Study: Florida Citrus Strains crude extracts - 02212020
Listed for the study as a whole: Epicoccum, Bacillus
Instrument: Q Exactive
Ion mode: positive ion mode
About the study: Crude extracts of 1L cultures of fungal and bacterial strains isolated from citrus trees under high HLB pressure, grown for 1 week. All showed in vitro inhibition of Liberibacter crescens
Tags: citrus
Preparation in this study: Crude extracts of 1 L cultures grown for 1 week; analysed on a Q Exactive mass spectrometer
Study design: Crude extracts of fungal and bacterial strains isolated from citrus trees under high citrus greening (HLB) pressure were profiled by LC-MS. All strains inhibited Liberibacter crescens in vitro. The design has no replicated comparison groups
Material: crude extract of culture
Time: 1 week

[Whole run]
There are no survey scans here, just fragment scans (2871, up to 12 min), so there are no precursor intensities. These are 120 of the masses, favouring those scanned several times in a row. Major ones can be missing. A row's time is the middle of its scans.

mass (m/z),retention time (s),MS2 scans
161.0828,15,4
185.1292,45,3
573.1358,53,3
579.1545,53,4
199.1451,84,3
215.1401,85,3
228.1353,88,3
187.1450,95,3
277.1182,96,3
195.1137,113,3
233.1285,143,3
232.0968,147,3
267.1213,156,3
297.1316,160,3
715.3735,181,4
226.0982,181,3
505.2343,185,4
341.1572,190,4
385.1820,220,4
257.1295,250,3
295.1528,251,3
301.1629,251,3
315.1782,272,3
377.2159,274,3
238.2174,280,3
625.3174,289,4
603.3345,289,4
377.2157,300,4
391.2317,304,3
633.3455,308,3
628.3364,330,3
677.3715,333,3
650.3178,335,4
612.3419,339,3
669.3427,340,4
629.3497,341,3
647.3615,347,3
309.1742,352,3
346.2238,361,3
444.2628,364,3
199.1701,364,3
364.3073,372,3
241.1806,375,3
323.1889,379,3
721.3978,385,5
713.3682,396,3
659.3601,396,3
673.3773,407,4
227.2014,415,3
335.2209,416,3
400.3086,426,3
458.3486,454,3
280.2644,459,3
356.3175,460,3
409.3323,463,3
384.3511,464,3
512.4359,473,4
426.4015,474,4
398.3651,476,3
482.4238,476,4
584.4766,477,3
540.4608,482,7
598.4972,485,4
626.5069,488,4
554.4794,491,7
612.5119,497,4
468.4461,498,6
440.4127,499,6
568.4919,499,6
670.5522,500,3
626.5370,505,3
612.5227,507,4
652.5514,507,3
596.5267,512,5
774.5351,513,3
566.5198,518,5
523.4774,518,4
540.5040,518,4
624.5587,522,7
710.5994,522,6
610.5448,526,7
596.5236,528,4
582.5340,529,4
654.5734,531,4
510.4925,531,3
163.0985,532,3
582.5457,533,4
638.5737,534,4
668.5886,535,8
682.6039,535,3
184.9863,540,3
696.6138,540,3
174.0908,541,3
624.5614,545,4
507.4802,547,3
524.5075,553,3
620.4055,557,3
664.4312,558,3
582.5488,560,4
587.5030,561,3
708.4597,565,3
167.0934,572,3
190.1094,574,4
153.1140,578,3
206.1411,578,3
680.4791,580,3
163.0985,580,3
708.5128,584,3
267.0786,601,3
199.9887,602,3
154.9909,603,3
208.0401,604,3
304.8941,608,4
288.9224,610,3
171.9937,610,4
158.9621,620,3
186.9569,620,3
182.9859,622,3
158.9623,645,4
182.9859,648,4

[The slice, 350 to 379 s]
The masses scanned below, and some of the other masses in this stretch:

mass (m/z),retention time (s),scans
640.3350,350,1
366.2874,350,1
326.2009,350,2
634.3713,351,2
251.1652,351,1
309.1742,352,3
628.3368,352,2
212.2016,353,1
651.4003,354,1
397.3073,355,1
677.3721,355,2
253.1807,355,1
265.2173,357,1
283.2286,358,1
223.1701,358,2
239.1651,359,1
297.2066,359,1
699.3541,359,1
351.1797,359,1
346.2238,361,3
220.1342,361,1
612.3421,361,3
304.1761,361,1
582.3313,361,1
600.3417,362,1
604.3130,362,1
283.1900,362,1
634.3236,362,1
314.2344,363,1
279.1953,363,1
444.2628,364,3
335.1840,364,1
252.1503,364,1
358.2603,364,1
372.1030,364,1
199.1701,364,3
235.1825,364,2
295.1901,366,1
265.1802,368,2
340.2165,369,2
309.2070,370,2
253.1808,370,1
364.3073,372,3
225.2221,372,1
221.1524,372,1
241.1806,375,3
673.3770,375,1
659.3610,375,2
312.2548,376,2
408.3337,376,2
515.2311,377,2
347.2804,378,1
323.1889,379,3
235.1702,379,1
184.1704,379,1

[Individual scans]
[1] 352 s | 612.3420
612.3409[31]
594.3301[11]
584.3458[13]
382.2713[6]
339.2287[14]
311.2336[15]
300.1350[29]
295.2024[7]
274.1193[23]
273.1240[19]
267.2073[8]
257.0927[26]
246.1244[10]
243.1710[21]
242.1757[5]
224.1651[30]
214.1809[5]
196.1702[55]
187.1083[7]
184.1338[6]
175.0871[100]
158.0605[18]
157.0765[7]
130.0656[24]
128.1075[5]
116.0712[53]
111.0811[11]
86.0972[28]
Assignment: By mass alone: 157.0765 C10H9N2+, 130.0656 C9H8N+, 116.0712 C5H10NO2+, 111.0811 C7H11O+, 86.0972 C5H12N+. Possible markers: 130.0656 (indole methylene), 86.0972 (leucine or isoleucine immonium). Candidate ion formulas, none certain: C32H46N5O7+, score 0.22.

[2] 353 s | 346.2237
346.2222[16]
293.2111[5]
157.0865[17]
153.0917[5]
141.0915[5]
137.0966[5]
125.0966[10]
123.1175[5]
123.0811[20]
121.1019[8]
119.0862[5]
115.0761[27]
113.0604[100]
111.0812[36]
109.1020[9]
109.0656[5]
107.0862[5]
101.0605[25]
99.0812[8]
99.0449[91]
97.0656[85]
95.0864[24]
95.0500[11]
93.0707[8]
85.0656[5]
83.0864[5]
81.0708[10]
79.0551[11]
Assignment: Composition C17H32NO6+; not identified further.
Peaks:
- 79.0551 = C6H7+
- 81.0708 = C6H9+
- 83.0864 = C6H11+
- 85.0656 = C5H9O+
- 93.0707 = C7H9+
- 95.0500 = C6H7O+
- 95.0864 = C7H11+
- 97.0656 = C6H9O+
- 99.0449 = C5H7O2+
- 99.0812 = C6H11O+
- 101.0605 = C5H9O2+
- 107.0862 = C8H11+
- 109.0656 = C7H9O+
- 109.1020 = C8H13+
- 111.0812 = C7H11O+
- 113.0604 = C6H9O2+
- 115.0761 = C6H11O2+
- 119.0862 = C9H11+
- 121.1019 = C9H13+
- 123.0811 = C8H11O+
- 123.1175 = C9H15+
- 125.0966 = C8H13O+
- 137.0966 = C9H13O+
- 141.0915 = C8H13O2+
- 153.0917 = C9H13O2+
- 157.0865 = C8H13O3+
- 346.2222 = C17H32NO6+ precursor

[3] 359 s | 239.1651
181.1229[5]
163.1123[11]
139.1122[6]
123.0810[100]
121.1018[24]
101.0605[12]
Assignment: Composition C14H23O3+; not identified further.
Peaks:
- 101.0605 = C5H9O2+
- 121.1018 = C9H13+
- 123.0810 = C8H11O+
- 139.1122 = C9H15O+
- 163.1123 = C11H15O+ (loss of C3H8O2)
- 181.1229 = C11H17O2+ (loss of C3H6O)

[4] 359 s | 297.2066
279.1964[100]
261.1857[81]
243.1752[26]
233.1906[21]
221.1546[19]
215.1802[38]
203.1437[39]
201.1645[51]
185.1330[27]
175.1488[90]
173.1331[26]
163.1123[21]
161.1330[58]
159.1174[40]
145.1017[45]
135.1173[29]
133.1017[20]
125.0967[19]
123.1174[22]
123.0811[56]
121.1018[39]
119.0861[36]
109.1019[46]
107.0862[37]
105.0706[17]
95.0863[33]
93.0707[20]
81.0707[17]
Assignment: Composition C17H29O4+; not identified further.
Peaks:
- 81.0707 = C6H9+
- 93.0707 = C7H9+
- 95.0863 = C7H11+
- 105.0706 = C8H9+
- 107.0862 = C8H11+
- 109.1019 = C8H13+
- 119.0861 = C9H11+
- 121.1018 = C9H13+
- 123.0811 = C8H11O+
- 123.1174 = C9H15+
- 125.0967 = C8H13O+
- 133.1017 = C10H13+
- 135.1173 = C10H15+
- 145.1017 = C11H13+
- 159.1174 = C12H15+
- 161.1330 = C12H17+
- 163.1123 = C11H15O+
- 175.1488 = C13H19+
- 185.1330 = C14H17+
- 201.1645 = C15H21+
- 203.1437 = C14H19O+
- 215.1802 = C16H23+
- 221.1546 = C14H21O2+ (loss of C3H8O2)
- 233.1906 = C16H25O+ (loss of CH2O2 + H2O)
- 243.1752 = C17H23O+ (loss of 3 H2O)
- 261.1857 = C17H25O2+ (loss of 2 H2O)
- 279.1964 = C17H27O3+ (loss of H2O)

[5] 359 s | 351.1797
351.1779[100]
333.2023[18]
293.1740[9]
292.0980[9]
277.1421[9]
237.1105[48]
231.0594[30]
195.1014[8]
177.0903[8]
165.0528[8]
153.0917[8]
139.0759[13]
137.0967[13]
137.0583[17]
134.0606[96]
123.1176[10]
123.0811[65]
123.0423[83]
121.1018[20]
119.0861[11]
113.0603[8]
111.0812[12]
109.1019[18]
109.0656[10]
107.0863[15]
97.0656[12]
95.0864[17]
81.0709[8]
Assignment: Ion formula probably C17H28NaO6+. This ion alone may not settle the call.
Peaks:
- 81.0709 = C6H9+
- 95.0864 = C7H11+
- 97.0656 = C6H9O+
- 107.0863 = C8H11+
- 109.0656 = C7H9O+
- 109.1019 = C8H13+
- 111.0812 = C7H11O+
- 113.0603 = C6H9O2+
- 119.0861 = C9H11+
- 121.1018 = C9H13+
- 123.0423 = C5H8NaO2+
- 123.0811 = C8H11O+
- 123.1176 = C9H15+
- 137.0583 = C6H10NaO2+
- 137.0967 = C9H13O+
- 139.0759 = C8H11O2+
- 153.0917 = C9H13O2+
- 165.0528 = C7H10NaO3+
- 177.0903 = C9H14NaO2+
- 237.1105 = C11H18NaO4+
- 277.1421 = C14H22NaO4+ (loss of C3H6O2)
- 293.1740 = C15H26NaO4+ (loss of C2H2O2)
- 351.1779 = C17H28NaO6+ precursor

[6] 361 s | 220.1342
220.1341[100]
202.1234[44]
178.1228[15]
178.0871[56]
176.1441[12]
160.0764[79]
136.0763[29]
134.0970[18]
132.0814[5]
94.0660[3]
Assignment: Composition C13H18NO2+; not identified further.
Peaks:
- 94.0660 = C6H8N+
- 132.0814 = C9H10N+ (loss of C4H8O2)
- 134.0970 = C9H12N+ (loss of C4H6O2)
- 136.0763 = C8H10NO+ (loss of C5H8O)
- 160.0764 = C10H10NO+ (loss of C3H8O)
- 176.1441 = C12H18N+ (loss of CO2)
- 178.0871 = C10H12NO2+ (loss of C3H6)
- 178.1228 = C11H16NO+ (loss of C2H2O)
- 202.1234 = C13H16NO+ (loss of H2O)
- 220.1341 = C13H18NO2+ precursor

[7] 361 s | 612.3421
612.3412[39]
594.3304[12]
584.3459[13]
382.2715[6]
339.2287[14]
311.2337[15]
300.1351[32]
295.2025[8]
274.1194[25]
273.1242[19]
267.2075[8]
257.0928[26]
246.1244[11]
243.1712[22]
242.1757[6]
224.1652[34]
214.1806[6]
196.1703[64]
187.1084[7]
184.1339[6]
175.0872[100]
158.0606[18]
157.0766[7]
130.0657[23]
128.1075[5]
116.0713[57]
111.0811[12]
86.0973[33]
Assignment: Ion formula probably C32H46N5O7+. This scan alone may not settle the call.
Peaks:
- 86.0973 = C5H12N+
- 111.0811 = C7H11O+
- 116.0713 = C5H10NO2+
- 128.1075 = C7H14NO+
- 130.0657 = C9H8N+
- 157.0766 = C10H9N2+
- 158.0606 = C10H8NO+
- 175.0872 = C10H11N2O+
- 184.1339 = C10H18NO2+
- 187.1084 = C8H15N2O3+
- 196.1703 = C12H22NO+
- 214.1806 = C12H24NO2+
- 224.1652 = C13H22NO2+
- 242.1757 = C13H24NO3+
- 243.1712 = C12H23N2O3+
- 246.1244 = C13H16N3O2+
- 257.0928 = C14H13N2O3+
- 267.2075 = C15H27N2O2+
- 273.1242 = C15H17N2O3+
- 274.1194 = C14H16N3O3+
- 295.2025 = C16H27N2O3+
- 300.1351 = C16H18N3O3+
- 311.2337 = C17H31N2O3+
- 339.2287 = C18H31N2O4+
- 382.2715 = C20H36N3O4+
- 584.3459 = C31H46N5O6+ (loss of CO)
- 594.3304 = C32H44N5O6+ (loss of H2O)
- 612.3412 = C32H46N5O7+ precursor

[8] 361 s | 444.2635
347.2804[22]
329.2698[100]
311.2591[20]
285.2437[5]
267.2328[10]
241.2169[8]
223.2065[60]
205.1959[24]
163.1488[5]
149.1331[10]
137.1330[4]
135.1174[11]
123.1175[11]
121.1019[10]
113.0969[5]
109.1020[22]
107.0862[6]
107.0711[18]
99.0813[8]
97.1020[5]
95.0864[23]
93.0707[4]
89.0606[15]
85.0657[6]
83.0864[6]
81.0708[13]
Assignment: By mass alone: 149.1331 C11H17+, 135.1174 C10H15+, 123.1175 C9H15+, 121.1019 C9H13+, 113.0969 C7H13O+, 109.1020 C8H13+, 107.0862 C8H11+, 107.0711 C4H11O3+, 99.0813 C6H11O+, 97.1020 C7H13+, 95.0864 C7H11+, 89.0606 C4H9O2+, 85.0657 C5H9O+, 83.0864 C6H11+, 81.0708 C6H9+. Possible markers: 89.0606 (polyethylene glycol unit).

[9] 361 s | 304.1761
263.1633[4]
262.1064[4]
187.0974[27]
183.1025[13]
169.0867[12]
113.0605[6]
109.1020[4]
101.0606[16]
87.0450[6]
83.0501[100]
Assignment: Ion C14H26NO6+, likely [M+NH4]+ of C14H22O6; structure open.
Peaks:
- 83.0501 = C5H7O+
- 87.0450 = C4H7O2+
- 101.0606 = C5H9O2+
- 109.1020 = C8H13+
- 113.0605 = C6H9O2+
- 169.0867 = C9H13O3+
- 183.1025 = C10H15O3+
- 187.0974 = C9H15O4+

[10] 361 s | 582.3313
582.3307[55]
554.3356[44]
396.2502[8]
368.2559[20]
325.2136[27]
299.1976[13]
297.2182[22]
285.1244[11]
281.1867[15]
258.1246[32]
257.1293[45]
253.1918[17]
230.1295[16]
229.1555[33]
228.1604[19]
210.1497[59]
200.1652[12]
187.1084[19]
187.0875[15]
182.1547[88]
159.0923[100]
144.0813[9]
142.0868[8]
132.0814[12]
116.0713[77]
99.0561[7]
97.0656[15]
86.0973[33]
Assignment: Ion C31H44N5O6+, likely [M+H]+ of C31H43N5O6; structure open. Class: Peptidomimetics.
Peaks:
- 86.0973 = C5H12N+
- 97.0656 = C6H9O+
- 99.0561 = C4H7N2O+
- 116.0713 = C5H10NO2+
- 132.0814 = C9H10N+
- 142.0868 = C7H12NO2+
- 144.0813 = C10H10N+
- 159.0923 = C10H11N2+
- 182.1547 = C11H20NO+
- 187.0875 = C11H11N2O+
- 187.1084 = C8H15N2O3+
- 200.1652 = C11H22NO2+
- 210.1497 = C12H20NO2+
- 228.1604 = C12H22NO3+
- 229.1555 = C11H21N2O3+
- 230.1295 = C13H16N3O+
- 253.1918 = C14H25N2O2+
- 257.1293 = C15H17N2O2+
- 258.1246 = C14H16N3O2+
- 281.1867 = C15H25N2O3+
- 285.1244 = C16H17N2O3+
- 297.2182 = C16H29N2O3+
- 299.1976 = C15H27N2O4+
- 325.2136 = C17H29N2O4+
- 368.2559 = C19H34N3O4+
- 396.2502 = C20H34N3O5+
- 554.3356 = C30H44N5O5+ (loss of CO)
- 582.3307 = C31H44N5O6+ precursor

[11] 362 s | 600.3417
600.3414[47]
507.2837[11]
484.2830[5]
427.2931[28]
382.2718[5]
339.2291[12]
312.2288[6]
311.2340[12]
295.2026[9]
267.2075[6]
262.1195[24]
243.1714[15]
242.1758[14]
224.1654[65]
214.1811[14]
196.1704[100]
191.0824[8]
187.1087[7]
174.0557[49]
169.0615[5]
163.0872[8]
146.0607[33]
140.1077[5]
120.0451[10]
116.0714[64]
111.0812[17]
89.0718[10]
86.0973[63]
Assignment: Ion formula probably C31H46N5O7+.
Peaks:
- 86.0973 = C5H12N+
- 89.0718 = C3H9N2O+
- 111.0812 = C7H11O+
- 116.0714 = C5H10NO2+
- 120.0451 = C7H6NO+
- 140.1077 = C8H14NO+
- 146.0607 = C9H8NO+
- 163.0872 = C9H11N2O+
- 169.0615 = C7H9N2O3+
- 174.0557 = C10H8NO2+
- 187.1087 = C8H15N2O3+
- 191.0824 = C10H11N2O2+
- 196.1704 = C12H22NO+
- 214.1811 = C12H24NO2+
- 224.1654 = C13H22NO2+
- 242.1758 = C13H24NO3+
- 243.1714 = C12H23N2O3+
- 262.1195 = C13H16N3O3+
- 267.2075 = C15H27N2O2+
- 295.2026 = C16H27N2O3+
- 311.2340 = C17H31N2O3+
- 312.2288 = C16H30N3O3+
- 339.2291 = C18H31N2O4+
- 382.2718 = C20H36N3O4+
- 427.2931 = C21H39N4O5+
- 484.2830 = C27H38N3O5+
- 507.2837 = C25H39N4O7+ (loss of C6H7N)
- 600.3414 = C31H46N5O7+ precursor

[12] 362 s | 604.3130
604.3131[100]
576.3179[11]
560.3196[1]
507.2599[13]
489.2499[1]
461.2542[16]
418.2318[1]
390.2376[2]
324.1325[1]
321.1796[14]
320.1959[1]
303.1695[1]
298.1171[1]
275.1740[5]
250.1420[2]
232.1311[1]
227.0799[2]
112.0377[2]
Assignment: Comes out with scan 10, and the two masses fit one molecule, C31H43N5O6, as [M+H]+ there and [M+Na]+ here. So this ion is probably C31H43N5NaO6+.
Peaks:
- 112.0377 = C3H7NNaO2+
- 227.0799 = C11H12N2NaO2+
- 250.1420 = C12H21NNaO3+
- 275.1740 = C14H24N2NaO2+
- 303.1695 = C15H24N2NaO3+
- 320.1959 = C15H27N3NaO3+
- 418.2318 = C20H33N3NaO5+
- 461.2542 = C25H34N4NaO3+
- 489.2499 = C26H34N4NaO4+
- 507.2599 = C26H36N4NaO5+ (loss of C5H7NO)
- 576.3179 = C30H43N5NaO5+ (loss of CO)
- 604.3131 = C31H43N5NaO6+ precursor

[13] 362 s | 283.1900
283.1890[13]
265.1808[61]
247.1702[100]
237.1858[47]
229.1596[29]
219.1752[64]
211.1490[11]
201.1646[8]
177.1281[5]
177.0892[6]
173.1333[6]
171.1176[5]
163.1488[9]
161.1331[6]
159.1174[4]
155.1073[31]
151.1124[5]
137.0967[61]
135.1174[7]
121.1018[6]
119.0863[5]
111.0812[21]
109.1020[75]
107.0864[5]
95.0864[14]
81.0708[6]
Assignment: Composition C16H27O4+; not identified further.
Peaks:
- 81.0708 = C6H9+
- 95.0864 = C7H11+
- 107.0864 = C8H11+
- 109.1020 = C8H13+
- 111.0812 = C7H11O+
- 119.0863 = C9H11+
- 121.1018 = C9H13+
- 135.1174 = C10H15+
- 137.0967 = C9H13O+
- 151.1124 = C10H15O+
- 155.1073 = C9H15O2+
- 161.1331 = C12H17+
- 163.1488 = C12H19+
- 171.1176 = C13H15+
- 173.1333 = C13H17+
- 177.1281 = C12H17O+
- 201.1646 = C15H21+
- 211.1490 = C16H19+
- 219.1752 = C15H23O+ (loss of CH2O2 + H2O)
- 229.1596 = C16H21O+ (loss of 3 H2O)
- 237.1858 = C15H25O2+ (loss of CH2O2)
- 247.1702 = C16H23O2+ (loss of 2 H2O)
- 265.1808 = C16H25O3+ (loss of H2O)
- 283.1890 = C16H27O4+ precursor

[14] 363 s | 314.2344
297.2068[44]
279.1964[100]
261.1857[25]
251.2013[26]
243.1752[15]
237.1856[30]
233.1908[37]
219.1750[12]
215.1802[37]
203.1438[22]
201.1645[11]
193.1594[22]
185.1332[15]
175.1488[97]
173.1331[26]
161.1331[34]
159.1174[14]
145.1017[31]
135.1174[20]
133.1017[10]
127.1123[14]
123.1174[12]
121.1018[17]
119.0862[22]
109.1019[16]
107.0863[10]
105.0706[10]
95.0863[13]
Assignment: Ion C17H32NO4+, likely [M+NH4]+ of C17H28O4; structure open.
Peaks:
- 95.0863 = C7H11+
- 105.0706 = C8H9+
- 107.0863 = C8H11+
- 109.1019 = C8H13+
- 119.0862 = C9H11+
- 121.1018 = C9H13+
- 123.1174 = C9H15+
- 127.1123 = C8H15O+
- 133.1017 = C10H13+
- 135.1174 = C10H15+
- 145.1017 = C11H13+
- 159.1174 = C12H15+
- 161.1331 = C12H17+
- 185.1332 = C14H17+
- 193.1594 = C13H21O+
- 201.1645 = C15H21+
- 203.1438 = C14H19O+
- 215.1802 = C16H23+
- 219.1750 = C15H23O+
- 233.1908 = C16H25O+
- 237.1856 = C15H25O2+ (loss of C2H7NO2)
- 243.1752 = C17H23O+
- 251.2013 = C16H27O2+ (loss of CH5NO2)
- 261.1857 = C17H25O2+ (loss of 2 H2O + NH3)
- 279.1964 = C17H27O3+ (loss of H2O + NH3)
- 297.2068 = C17H29O4+ (loss of NH3)

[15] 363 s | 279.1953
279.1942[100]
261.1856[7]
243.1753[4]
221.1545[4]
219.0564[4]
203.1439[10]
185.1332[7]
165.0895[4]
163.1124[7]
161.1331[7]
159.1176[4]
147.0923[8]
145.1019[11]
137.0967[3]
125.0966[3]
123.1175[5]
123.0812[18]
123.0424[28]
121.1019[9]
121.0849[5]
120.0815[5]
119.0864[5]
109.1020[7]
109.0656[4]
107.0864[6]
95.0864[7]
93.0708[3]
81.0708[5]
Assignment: Mass differences fit H2O to 261.1856, 2 H2O to 243.1753. By mass alone: 163.1124 C11H15O+, 161.1331 C12H17+, 159.1176 C12H15+, 145.1019 C11H13+, 137.0967 C9H13O+, 125.0966 C8H13O+, 123.1175 C9H15+, 123.0812 C8H11O+, 121.1019 C9H13+, 119.0864 C9H11+, 109.1020 C8H13+, 109.0656 C7H9O+, 107.0864 C8H11+, 95.0864 C7H11+, 93.0708 C7H9+, 81.0708 C6H9+.

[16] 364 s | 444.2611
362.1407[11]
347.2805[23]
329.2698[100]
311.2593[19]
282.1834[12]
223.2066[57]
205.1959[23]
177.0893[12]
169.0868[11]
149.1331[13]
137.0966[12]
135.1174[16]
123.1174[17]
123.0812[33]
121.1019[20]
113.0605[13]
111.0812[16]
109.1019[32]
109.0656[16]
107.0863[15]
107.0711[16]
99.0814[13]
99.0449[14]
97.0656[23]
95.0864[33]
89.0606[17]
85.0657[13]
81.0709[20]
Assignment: Candidate ion formulas, none certain: C22H38NO8+, score 0.84. The first would be C22H34O8 as [M+NH4]+. Assuming C22H38NO8+: peaks explained: 329.2698 C19H37O4+, 311.2593 C19H35O3+, 223.2066 C15H27O+, 205.1959 C15H25+, 169.0868 C9H13O3+, 149.1331 C11H17+, 137.0966 C9H13O+, 135.1174 C10H15+, 123.1174 C9H15+, 123.0812 C8H11O+, 121.1019 C9H13+, 113.0605 C6H9O2+, 111.0812 C7H11O+, 109.1019 C8H13+, 109.0656 C7H9O+, 107.0863 C8H11+, 107.0711 C4H11O3+, 99.0814 C6H11O+, 99.0449 C5H7O2+, 97.0656 C6H9O+, 95.0864 C7H11+, 89.0606 C4H9O2+, 85.0657 C5H9O+, 81.0709 C6H9+.

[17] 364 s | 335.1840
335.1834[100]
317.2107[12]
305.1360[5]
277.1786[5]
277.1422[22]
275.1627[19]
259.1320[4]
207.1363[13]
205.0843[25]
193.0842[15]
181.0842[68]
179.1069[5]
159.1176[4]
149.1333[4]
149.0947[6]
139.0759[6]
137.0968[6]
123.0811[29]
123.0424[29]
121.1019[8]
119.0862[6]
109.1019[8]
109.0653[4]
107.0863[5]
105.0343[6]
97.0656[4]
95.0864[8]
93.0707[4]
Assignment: Ion C17H28NaO5+, likely [M+Na]+ of C17H28O5; structure open.
Peaks:
- 93.0707 = C7H9+
- 95.0864 = C7H11+
- 97.0656 = C6H9O+
- 105.0343 = C7H5O+
- 107.0863 = C8H11+
- 109.0653 = C7H9O+
- 109.1019 = C8H13+
- 119.0862 = C9H11+
- 121.1019 = C9H13+
- 123.0424 = C5H8NaO2+
- 123.0811 = C8H11O+
- 137.0968 = C9H13O+
- 139.0759 = C8H11O2+
- 149.0947 = C8H14NaO+
- 149.1333 = C11H17+
- 159.1176 = C12H15+
- 179.1069 = C11H15O2+
- 181.0842 = C8H14NaO3+
- 193.0842 = C9H14NaO3+
- 205.0843 = C10H14NaO3+
- 207.1363 = C11H20NaO2+
- 259.1320 = C14H20NaO3+ (loss of C3H8O2)
- 275.1627 = C15H24NaO3+ (loss of C2H4O2)
- 277.1422 = C14H22NaO4+ (loss of C3H6O)
- 277.1786 = C15H26NaO3+ (loss of C2H2O2)
- 335.1834 = C17H28NaO5+ precursor

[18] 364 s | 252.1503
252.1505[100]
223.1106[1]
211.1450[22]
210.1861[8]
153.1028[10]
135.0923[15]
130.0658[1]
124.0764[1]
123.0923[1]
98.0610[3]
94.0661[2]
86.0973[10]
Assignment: Composition C16H18N3+; not identified further.

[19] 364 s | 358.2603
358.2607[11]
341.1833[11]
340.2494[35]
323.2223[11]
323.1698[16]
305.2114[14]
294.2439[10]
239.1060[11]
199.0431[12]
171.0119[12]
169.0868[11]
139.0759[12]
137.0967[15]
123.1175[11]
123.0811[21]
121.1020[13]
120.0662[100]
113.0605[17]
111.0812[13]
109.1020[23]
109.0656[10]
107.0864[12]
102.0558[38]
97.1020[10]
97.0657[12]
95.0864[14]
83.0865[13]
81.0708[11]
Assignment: Ion C19H36NO5+, likely [M+H]+ of C19H35NO5; structure open.
Peaks:
- 81.0708 = C6H9+
- 83.0865 = C6H11+
- 95.0864 = C7H11+
- 97.0657 = C6H9O+
- 97.1020 = C7H13+
- 102.0558 = C4H8NO2+
- 107.0864 = C8H11+
- 109.0656 = C7H9O+
- 109.1020 = C8H13+
- 111.0812 = C7H11O+
- 113.0605 = C6H9O2+
- 120.0662 = C4H10NO3+
- 121.1020 = C9H13+
- 123.0811 = C8H11O+
- 123.1175 = C9H15+
- 137.0967 = C9H13O+
- 139.0759 = C8H11O2+
- 169.0868 = C9H13O3+
- 294.2439 = C18H32NO2+ (loss of CH2O2 + H2O)
- 305.2114 = C19H29O3+ (loss of 2 H2O + NH3)
- 323.2223 = C19H31O4+ (loss of H2O + NH3)
- 340.2494 = C19H34NO4+ (loss of H2O)
- 358.2607 = C19H36NO5+ precursor

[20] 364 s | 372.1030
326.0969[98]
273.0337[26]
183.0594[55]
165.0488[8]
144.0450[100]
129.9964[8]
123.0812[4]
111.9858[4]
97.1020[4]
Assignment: Ion C18H18N3O4S+, likely [M+H]+ of C18H17N3O4S; structure open.
Peaks:
- 111.9858 = C4H2NOS+
- 123.0812 = C8H11O+
- 129.9964 = C4H4NO2S+
- 144.0450 = C9H6NO+
- 165.0488 = C8H9N2S+
- 183.0594 = C8H11N2OS+
- 273.0337 = C13H9N2O3S+ (loss of C5H9NO)
- 326.0969 = C17H16N3O2S+ (loss of CH2O2)
Candidates for C18H17N3O4S [M+H]+, with the chance of each:
- CC(C)C(NC(=O)c1csc(C(=O)c2c[nH]c3ccccc23)n1)C(=O)O (in silico) (0.23)
- something else (0.77)

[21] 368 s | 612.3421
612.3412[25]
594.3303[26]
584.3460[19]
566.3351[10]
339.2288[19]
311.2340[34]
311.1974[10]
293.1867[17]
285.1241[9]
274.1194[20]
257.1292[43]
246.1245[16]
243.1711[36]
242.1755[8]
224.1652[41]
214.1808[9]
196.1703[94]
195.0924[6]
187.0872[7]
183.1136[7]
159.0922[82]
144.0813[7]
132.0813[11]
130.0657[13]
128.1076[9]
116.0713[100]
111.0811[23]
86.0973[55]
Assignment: Ion formula probably C32H46N5O7+.
Peaks:
- 86.0973 = C5H12N+
- 111.0811 = C7H11O+
- 116.0713 = C5H10NO2+
- 128.1076 = C7H14NO+
- 130.0657 = C9H8N+
- 132.0813 = C9H10N+
- 144.0813 = C10H10N+
- 159.0922 = C10H11N2+
- 183.1136 = C9H15N2O2+
- 187.0872 = C11H11N2O+
- 195.0924 = C13H11N2+
- 196.1703 = C12H22NO+
- 214.1808 = C12H24NO2+
- 224.1652 = C13H22NO2+
- 242.1755 = C13H24NO3+
- 243.1711 = C12H23N2O3+
- 246.1245 = C13H16N3O2+
- 257.1292 = C15H17N2O2+
- 274.1194 = C14H16N3O3+
- 285.1241 = C16H17N2O3+
- 293.1867 = C16H25N2O3+
- 311.1974 = C16H27N2O4+
- 311.2340 = C17H31N2O3+
- 339.2288 = C18H31N2O4+
- 566.3351 = C31H44N5O5+ (loss of CH2O2)
- 584.3460 = C31H46N5O6+ (loss of CO)
- 594.3303 = C32H44N5O6+ (loss of H2O)
- 612.3412 = C32H46N5O7+ precursor

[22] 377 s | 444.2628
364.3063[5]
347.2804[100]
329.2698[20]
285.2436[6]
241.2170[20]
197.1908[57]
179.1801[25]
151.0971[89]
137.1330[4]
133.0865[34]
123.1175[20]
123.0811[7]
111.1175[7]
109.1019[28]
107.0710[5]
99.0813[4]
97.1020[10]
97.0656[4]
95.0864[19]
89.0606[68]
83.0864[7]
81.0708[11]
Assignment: By mass alone: 133.0865 C6H13O3+, 123.1175 C9H15+, 123.0811 C8H11O+, 111.1175 C8H15+, 109.1019 C8H13+, 97.1020 C7H13+, 95.0864 C7H11+, 89.0606 C4H9O2+, 83.0864 C6H11+, 81.0708 C6H9+. Possible markers: 133.0865 (polyethylene glycol unit), 89.0606 (polyethylene glycol unit).

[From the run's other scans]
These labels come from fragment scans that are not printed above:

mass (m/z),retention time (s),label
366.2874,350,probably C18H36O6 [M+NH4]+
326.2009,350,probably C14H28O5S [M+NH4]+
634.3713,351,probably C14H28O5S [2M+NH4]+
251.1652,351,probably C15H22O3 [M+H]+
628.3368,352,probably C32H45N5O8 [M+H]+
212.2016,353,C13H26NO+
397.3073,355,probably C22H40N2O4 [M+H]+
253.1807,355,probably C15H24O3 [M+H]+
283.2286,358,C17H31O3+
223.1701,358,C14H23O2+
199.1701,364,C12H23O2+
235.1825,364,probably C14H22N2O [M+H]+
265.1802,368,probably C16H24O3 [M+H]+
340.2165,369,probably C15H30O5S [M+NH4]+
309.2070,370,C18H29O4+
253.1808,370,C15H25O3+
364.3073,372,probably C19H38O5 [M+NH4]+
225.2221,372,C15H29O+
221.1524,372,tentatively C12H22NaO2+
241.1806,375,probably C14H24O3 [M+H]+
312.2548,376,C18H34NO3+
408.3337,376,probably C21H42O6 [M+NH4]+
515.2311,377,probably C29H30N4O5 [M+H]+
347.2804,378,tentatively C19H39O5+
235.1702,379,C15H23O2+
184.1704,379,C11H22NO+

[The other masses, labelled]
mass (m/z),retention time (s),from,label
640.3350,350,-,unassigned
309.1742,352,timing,probably [M+H]+ of the molecule that gives 326.2009 (C14H28O5S)
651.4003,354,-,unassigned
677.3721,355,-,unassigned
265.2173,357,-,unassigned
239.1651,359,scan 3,C14H23O3+
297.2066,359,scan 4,C17H29O4+
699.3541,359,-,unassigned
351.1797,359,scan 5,tentatively C17H28NaO6+
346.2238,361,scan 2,C17H32NO6+
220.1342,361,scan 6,C13H18NO2+
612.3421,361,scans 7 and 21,tentatively C32H46N5O7+
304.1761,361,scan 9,probably C14H22O6 [M+NH4]+
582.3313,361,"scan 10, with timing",probably [M+H]+ of the molecule that gives 604.3130 (C31H43N5O6)
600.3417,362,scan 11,tentatively C31H46N5O7+
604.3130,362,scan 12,probably C31H43N5O6 [M+Na]+
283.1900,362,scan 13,C16H27O4+
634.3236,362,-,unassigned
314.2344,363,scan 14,probably C17H28O4 [M+NH4]+
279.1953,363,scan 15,unassigned
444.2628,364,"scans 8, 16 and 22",unassigned
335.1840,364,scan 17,probably C17H28O5 [M+Na]+
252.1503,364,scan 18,probably C16H18N3+
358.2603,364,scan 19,probably C19H35NO5 [M+H]+
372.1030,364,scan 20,probably C18H17N3O4S [M+H]+
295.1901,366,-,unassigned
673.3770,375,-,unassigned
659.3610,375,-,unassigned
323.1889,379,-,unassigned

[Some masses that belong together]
- At 350 s, 2 masses probably come from one molecule, C14H28O5S: 326.2009 [M+NH4]+ and 309.1742 [M+H]+.
- At 362 s, 2 masses probably come from one molecule, C31H43N5O6: 604.3130 [M+Na]+ and 582.3313 [M+H]+.